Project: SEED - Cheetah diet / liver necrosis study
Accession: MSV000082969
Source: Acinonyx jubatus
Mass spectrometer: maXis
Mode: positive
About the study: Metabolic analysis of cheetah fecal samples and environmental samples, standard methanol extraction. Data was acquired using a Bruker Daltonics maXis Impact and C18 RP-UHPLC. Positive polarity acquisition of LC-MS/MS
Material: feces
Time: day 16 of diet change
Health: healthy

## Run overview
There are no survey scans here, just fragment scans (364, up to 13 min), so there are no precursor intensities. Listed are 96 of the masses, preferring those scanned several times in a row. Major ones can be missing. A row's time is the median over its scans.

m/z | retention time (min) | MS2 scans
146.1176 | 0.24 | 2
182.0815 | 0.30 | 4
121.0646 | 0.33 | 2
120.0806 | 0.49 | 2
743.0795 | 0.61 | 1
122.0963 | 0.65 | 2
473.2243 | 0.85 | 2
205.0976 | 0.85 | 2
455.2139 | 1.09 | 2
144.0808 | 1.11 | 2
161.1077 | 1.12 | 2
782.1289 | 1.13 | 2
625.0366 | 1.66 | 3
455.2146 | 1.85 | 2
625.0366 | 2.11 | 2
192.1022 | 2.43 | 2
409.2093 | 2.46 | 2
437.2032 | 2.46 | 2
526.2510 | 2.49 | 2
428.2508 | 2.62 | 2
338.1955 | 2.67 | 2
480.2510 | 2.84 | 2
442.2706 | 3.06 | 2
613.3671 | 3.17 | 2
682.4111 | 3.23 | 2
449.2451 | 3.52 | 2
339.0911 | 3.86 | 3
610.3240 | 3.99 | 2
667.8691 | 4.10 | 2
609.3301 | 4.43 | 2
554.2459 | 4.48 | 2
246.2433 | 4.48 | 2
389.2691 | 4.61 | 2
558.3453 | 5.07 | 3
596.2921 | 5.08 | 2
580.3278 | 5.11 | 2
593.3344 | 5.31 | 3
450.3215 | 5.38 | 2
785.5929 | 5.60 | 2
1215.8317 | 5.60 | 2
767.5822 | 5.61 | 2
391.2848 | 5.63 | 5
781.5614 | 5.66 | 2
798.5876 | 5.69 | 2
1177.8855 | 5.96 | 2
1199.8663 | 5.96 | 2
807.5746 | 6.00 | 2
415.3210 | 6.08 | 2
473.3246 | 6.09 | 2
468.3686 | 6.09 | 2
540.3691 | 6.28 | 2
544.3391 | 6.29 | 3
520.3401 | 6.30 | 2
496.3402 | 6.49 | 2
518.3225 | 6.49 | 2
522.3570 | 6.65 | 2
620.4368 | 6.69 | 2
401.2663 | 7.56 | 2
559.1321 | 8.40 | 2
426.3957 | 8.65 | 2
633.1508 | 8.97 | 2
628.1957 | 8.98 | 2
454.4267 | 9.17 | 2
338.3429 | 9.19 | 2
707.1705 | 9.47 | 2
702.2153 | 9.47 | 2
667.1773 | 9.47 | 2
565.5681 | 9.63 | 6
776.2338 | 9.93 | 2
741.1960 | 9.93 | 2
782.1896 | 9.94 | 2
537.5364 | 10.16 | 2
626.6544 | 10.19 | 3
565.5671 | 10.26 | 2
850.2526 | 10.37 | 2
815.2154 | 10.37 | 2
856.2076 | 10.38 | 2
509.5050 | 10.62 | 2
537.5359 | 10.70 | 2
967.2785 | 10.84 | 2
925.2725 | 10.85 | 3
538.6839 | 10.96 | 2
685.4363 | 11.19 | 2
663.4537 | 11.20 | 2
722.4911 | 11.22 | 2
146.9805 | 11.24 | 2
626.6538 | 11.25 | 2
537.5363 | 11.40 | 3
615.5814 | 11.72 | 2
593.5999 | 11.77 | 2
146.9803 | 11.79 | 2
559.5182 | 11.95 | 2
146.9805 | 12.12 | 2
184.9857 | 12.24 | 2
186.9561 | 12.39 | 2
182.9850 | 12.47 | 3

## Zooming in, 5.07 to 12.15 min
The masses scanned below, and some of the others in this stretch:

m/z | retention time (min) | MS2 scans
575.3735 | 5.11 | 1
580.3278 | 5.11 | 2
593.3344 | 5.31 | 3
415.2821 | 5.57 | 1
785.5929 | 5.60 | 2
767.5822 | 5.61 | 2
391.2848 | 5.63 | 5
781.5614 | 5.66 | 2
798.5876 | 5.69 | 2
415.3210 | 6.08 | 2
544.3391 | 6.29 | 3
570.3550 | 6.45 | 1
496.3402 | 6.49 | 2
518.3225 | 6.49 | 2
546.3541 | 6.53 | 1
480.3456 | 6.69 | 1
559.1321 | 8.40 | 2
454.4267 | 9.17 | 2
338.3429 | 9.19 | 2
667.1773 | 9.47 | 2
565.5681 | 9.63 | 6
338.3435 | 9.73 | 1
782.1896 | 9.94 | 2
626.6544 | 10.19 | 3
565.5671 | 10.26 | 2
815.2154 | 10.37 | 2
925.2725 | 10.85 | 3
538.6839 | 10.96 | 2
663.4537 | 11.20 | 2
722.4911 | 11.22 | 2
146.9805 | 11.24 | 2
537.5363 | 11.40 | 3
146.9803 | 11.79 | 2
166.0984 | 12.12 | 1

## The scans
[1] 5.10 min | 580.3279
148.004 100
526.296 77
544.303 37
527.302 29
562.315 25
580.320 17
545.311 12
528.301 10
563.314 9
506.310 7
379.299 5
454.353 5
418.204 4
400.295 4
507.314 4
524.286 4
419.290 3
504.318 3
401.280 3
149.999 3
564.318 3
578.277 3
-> Likely formula C29H51NO7S ([M+Na]+, ion C29H51NNaO7S+). Class: Steroids and steroid derivatives.
Assigned peaks:
- m/z 418.204 C21H33NNaO4S+
- m/z 454.353 C26H48NO5+
- m/z 562.315 C29H49NNaO6S+ loss of H2O

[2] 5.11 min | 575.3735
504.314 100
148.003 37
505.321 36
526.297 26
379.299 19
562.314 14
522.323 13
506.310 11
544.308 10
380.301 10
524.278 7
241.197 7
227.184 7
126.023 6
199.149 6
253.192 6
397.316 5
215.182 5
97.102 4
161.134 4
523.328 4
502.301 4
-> Comes out with scan 1, and together they fit one molecule, C29H51NO7S, as [M+Na]+ there and [M+NH4]+ here. Tentatively CC(CCCC(C)C1CCC2C3C(O)CC4CC(O)CCC4(C)C3CC(O)C12C)C(=O)NCCS(=O)(=O)O or a related isomer (C29H51NO7S, [M+NH4]+). Class: Steroids and steroid derivatives.
Possible structures for C29H51NO7S [M+NH4]+ (probability):
- CC(CCCC(C)C1CCC2C3C(O)CC4CC(O)CCC4(C)C3CC(O)C12C)C(=O)NCCS(=O)(=O)O: 25%
- CC(CCCC(C)C1CCC2C3C(O)CC4CC(O)CC(O)C4(C)C3CCC12C)C(=O)NCCS(=O)(=O)O: 4%
- something else: 71%
Assigned peaks:
- m/z 97.102 C7H13+
- m/z 199.149 C15H19+
- m/z 215.182 C13H27S+
- m/z 227.184 C14H27S+
- m/z 380.301 C19H42NO6+
- m/z 504.314 C29H46NO4S+
- m/z 522.323 C29H48NO5S+ loss of 2 H2O + NH3

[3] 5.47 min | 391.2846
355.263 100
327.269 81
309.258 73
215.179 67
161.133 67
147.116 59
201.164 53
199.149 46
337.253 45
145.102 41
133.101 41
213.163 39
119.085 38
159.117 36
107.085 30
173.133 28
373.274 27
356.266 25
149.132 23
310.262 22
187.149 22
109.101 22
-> 12-Ketolithocholic acid, C24H38O4, [M+H]+, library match (level 2). SMILES CC(CCC(=O)O)C1CCC2C3CCC4CC(O)CCC4(C)C3CC(=O)C12C. Compound class: Steroids and steroid derivatives.
Assigned peaks:
- m/z 107.085 C8H11+
- m/z 109.101 C8H13+
- m/z 119.085 C9H11+
- m/z 133.101 C10H13+
- m/z 145.102 C11H13+
- m/z 147.116 C11H15+
- m/z 149.132 C11H17+
- m/z 159.117 C12H15+
- m/z 161.133 C12H17+
- m/z 173.133 C13H17+
- m/z 187.149 C14H19+
- m/z 199.149 C15H19+
- m/z 201.164 C15H21+
- m/z 213.163 C16H21+
- m/z 215.179 C16H23+
- m/z 309.258 C23H33+
- m/z 327.269 C23H35O+ loss of CH2O2 + H2O
- m/z 337.253 C24H33O+ loss of 3 H2O
- m/z 355.263 C24H35O2+ loss of 2 H2O
- m/z 373.274 C24H37O3+ loss of H2O

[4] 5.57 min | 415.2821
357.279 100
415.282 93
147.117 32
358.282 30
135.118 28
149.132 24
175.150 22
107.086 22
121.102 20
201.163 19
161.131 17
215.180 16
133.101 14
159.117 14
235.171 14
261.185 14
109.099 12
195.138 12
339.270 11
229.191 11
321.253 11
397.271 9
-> C24H40O4, seen as [M+Na]+. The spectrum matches Deoxycholic acid, OC1CC2C(CCC3CC(O)CCC32C)C2CCC(C(C)CCC(=O)O)C12C (MSI level 2). Alternative with the same formula: Isodeoxycholic acid (CC(CCC(=O)O)C1CCC2C3C(O)CC4CCCCC4(C)C3CC(O)C12C).
Assigned peaks:
- m/z 107.086 C8H11+
- m/z 133.101 C10H13+
- m/z 147.117 C11H15+
- m/z 149.132 C11H17+
- m/z 159.117 C12H15+
- m/z 195.138 C12H19O2+
- m/z 201.163 C15H21+
- m/z 215.180 C16H23+
- m/z 261.185 C17H25O2+
- m/z 339.270 C24H35O+
- m/z 357.279 C24H37O2+
- m/z 415.282 precursor

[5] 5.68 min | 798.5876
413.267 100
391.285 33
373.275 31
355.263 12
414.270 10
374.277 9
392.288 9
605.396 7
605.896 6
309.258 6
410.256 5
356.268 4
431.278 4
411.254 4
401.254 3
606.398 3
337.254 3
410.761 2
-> This mass peaks at the same time as that of scan 3, and the two masses fit one molecule, C24H38O4, as [M+H]+ there and [2M+NH4]+ here. So this ion is probably C48H80NO8+.
Assigned peaks:
- m/z 309.258 C23H33+
- m/z 355.263 C24H35O2+
- m/z 373.275 C24H37O3+
- m/z 391.285 C24H39O4+
- m/z 411.254 C26H35O4+
- m/z 413.267 C26H37O4+
- m/z 431.278 C26H39O5+

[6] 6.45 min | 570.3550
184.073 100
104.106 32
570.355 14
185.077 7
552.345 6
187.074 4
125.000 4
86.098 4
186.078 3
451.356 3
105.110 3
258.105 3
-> Lipid: LPC 22:5 (C30H52NO7P, [M+H]+). Double-bond position and branching are not determined.
Assigned peaks:
- m/z 104.106 C5H14NO+
- m/z 184.073 C5H15NO4P+
- m/z 552.345 C30H51NO6P+ loss of H2O
- m/z 570.355 precursor

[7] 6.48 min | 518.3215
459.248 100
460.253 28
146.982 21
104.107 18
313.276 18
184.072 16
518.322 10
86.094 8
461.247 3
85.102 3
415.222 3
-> Tentative: LPC 16:0 (C24H50NO7P, [M+Na]+). Class: lysophosphatidylcholine.
Assigned peaks:
- m/z 104.107 C5H14NO+
- m/z 146.982 C2H5NaO4P+
- m/z 313.276 C22H35N+•
- m/z 415.222 C19H37NaO6P+
- m/z 459.248 C21H41NaO7P+ loss of C3H9N
- m/z 518.322 precursor

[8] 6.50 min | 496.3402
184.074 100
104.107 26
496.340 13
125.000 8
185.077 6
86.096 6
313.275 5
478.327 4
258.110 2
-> Comes out with scan 7, and the two masses fit one molecule, C24H50NO7P, as [M+Na]+ there and [M+H]+ here. Level 3: LPC 16:0 | C24H50NO7P | [M+H]+.
Assigned peaks:
- m/z 86.096 C5H12N+
- m/z 104.107 C5H14NO+
- m/z 125.000 C2H6O4P+
- m/z 184.074 C5H15NO4P+
- m/z 313.275 C19H37O3+
- m/z 496.340 precursor

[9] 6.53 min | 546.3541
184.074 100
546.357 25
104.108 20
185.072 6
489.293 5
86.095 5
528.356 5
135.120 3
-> Fragments are those of a lysophosphatidylcholine. Mass fits LPC 20:3, C28H52NO7P, as [M+H]+.
Assigned peaks:
- m/z 184.074 C5H15NO4P+
- m/z 546.357 precursor

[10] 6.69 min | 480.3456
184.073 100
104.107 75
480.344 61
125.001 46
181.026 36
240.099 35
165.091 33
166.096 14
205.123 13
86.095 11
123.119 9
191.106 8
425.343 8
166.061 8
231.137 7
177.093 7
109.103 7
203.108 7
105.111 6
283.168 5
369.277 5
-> Likely formula C24H50NO6P ([M+H]+, ion C24H51NO6P+). Class: Glycerophospholipids.
Assigned peaks:
- m/z 104.107 C5H14NO+
- m/z 125.001 C2H6O4P+
- m/z 165.091 C10H13O2+
- m/z 181.026 C5H10O5P+
- m/z 184.073 C5H15NO4P+
- m/z 191.106 C12H15O2+
- m/z 205.123 C13H17O2+
- m/z 231.137 C15H19O2+
- m/z 240.099 C8H19NO5P+
- m/z 283.168 C12H28O5P+
- m/z 369.277 C18H42O5P+
- m/z 480.344 precursor

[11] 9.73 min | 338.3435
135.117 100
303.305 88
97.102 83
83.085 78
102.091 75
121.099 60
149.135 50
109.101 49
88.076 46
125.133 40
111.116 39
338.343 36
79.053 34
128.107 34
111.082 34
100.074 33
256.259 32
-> The ion is C22H44NO+.
Assigned peaks:
- m/z 79.053 C6H7+
- m/z 83.085 C6H11+
- m/z 88.076 C4H10NO+
- m/z 102.091 C5H12NO+
- m/z 109.101 C8H13+
- m/z 111.116 C8H15+
- m/z 125.133 C9H17+
- m/z 128.107 C7H14NO+
- m/z 135.117 C10H15+
- m/z 303.305 C22H39+ loss of H2O + NH3
- m/z 338.343 precursor

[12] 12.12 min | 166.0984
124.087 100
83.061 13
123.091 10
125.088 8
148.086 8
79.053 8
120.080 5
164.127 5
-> Likely formula C8H11N3O ([M+H]+, ion C8H12N3O+). Class: Organonitrogen compounds.
Possible structures for C8H11N3O [M+H]+ (probability):
- N-(4,6-dimethylpyrimidin-2-yl)acetamide, CC(=O)Nc1nc(C)cc(C)n1: 5%
- N-(2,5-dimethylpyrimidin-4-yl)acetamide, CC(=O)Nc1nc(C)ncc1C (in silico): 5%
- something else: 90%
Assigned peaks:
- m/z 79.053 C6H7+ loss of C2H5N3O
- m/z 83.061 C4H7N2+ loss of C4H5NO
- m/z 123.091 C7H11N2+ loss of HNCO
- m/z 124.087 C6H10N3+ loss of C2H2O
- m/z 148.086 C8H10N3+ loss of H2O

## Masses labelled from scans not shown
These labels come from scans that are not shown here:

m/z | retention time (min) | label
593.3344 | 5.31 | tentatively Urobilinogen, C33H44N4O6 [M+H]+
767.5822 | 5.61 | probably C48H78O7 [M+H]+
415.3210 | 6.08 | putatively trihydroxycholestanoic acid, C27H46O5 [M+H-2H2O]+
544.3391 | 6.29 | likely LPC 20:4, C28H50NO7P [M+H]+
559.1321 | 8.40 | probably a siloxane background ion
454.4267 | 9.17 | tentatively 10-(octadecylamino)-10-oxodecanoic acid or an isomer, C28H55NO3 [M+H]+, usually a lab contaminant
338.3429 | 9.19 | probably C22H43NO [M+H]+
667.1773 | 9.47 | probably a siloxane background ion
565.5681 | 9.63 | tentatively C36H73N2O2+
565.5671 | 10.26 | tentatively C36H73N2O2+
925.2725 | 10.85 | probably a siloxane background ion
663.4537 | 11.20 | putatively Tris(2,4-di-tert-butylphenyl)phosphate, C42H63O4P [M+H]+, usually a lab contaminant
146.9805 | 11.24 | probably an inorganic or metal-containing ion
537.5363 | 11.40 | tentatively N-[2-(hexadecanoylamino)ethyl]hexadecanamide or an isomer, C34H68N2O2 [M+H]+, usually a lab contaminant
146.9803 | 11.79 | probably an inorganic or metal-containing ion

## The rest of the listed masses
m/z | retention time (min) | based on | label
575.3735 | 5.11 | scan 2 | tentatively CC(CCCC(C)C1CCC2C3C(O)CC4CC(O)CCC4(C)C3CC(O)C12C)C(=O)NCCS(=O)(=O)O or an isomer, C29H51NO7S [M+NH4]+
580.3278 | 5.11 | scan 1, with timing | probably [M+Na]+ of the molecule that gives 575.3735 (C29H51NO7S)
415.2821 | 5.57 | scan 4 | putatively Deoxycholic acid or an isomer, C24H40O4 [M+Na]+
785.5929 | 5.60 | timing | probably [2M+H]+ of the molecule that gives 415.2821 (putatively Deoxycholic acid or an isomer)
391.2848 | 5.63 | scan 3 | putatively 12-Ketolithocholic acid, C24H38O4 [M+H]+
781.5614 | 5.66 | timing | probably [2M+H]+ of the molecule that gives 391.2848 (putatively 12-Ketolithocholic acid)
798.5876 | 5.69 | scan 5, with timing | probably [2M+NH4]+ of the molecule that gives 391.2848 (putatively 12-Ketolithocholic acid)
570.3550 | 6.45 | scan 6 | LPC 22:5, C30H52NO7P [M+H]+
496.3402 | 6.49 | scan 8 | LPC 16:0, C24H50NO7P [M+H]+
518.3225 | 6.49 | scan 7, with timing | probably [M+Na]+ of the molecule that gives 496.3402 (LPC 16:0)
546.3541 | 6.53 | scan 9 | LPC 20:3, C28H52NO7P [M+H]+
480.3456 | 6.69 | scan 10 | probably C24H50NO6P [M+H]+
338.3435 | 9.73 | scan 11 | C22H44NO+
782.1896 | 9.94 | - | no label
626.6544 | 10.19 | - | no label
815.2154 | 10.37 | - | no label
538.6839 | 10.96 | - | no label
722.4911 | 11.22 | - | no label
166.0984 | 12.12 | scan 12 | probably C8H11N3O [M+H]+

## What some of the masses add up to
- At 5.11 min, 2 masses probably come from one molecule, tentatively CC(CCCC(C)C1CCC2C3C(O)CC4CC(O)CCC4(C)C3CC(O)C12C)C(=O)NCCS(=O)(=O)O or an isomer (C29H51NO7S): 575.3735 [M+NH4]+ and 580.3278 [M+Na]+.
- At 5.57 min, 2 masses probably come from one molecule, putatively Deoxycholic acid or an isomer (C24H40O4): 415.2821 [M+Na]+ and 785.5929 [2M+H]+.
- At 5.63 min, 3 masses probably come from one molecule, putatively 12-Ketolithocholic acid (C24H38O4): 391.2848 [M+H]+, 781.5614 [2M+H]+ and 798.5876 [2M+NH4]+.
- At 6.49 min, 2 masses probably come from one molecule, LPC 16:0 (C24H50NO7P): 496.3402 [M+H]+ and 518.3225 [M+Na]+.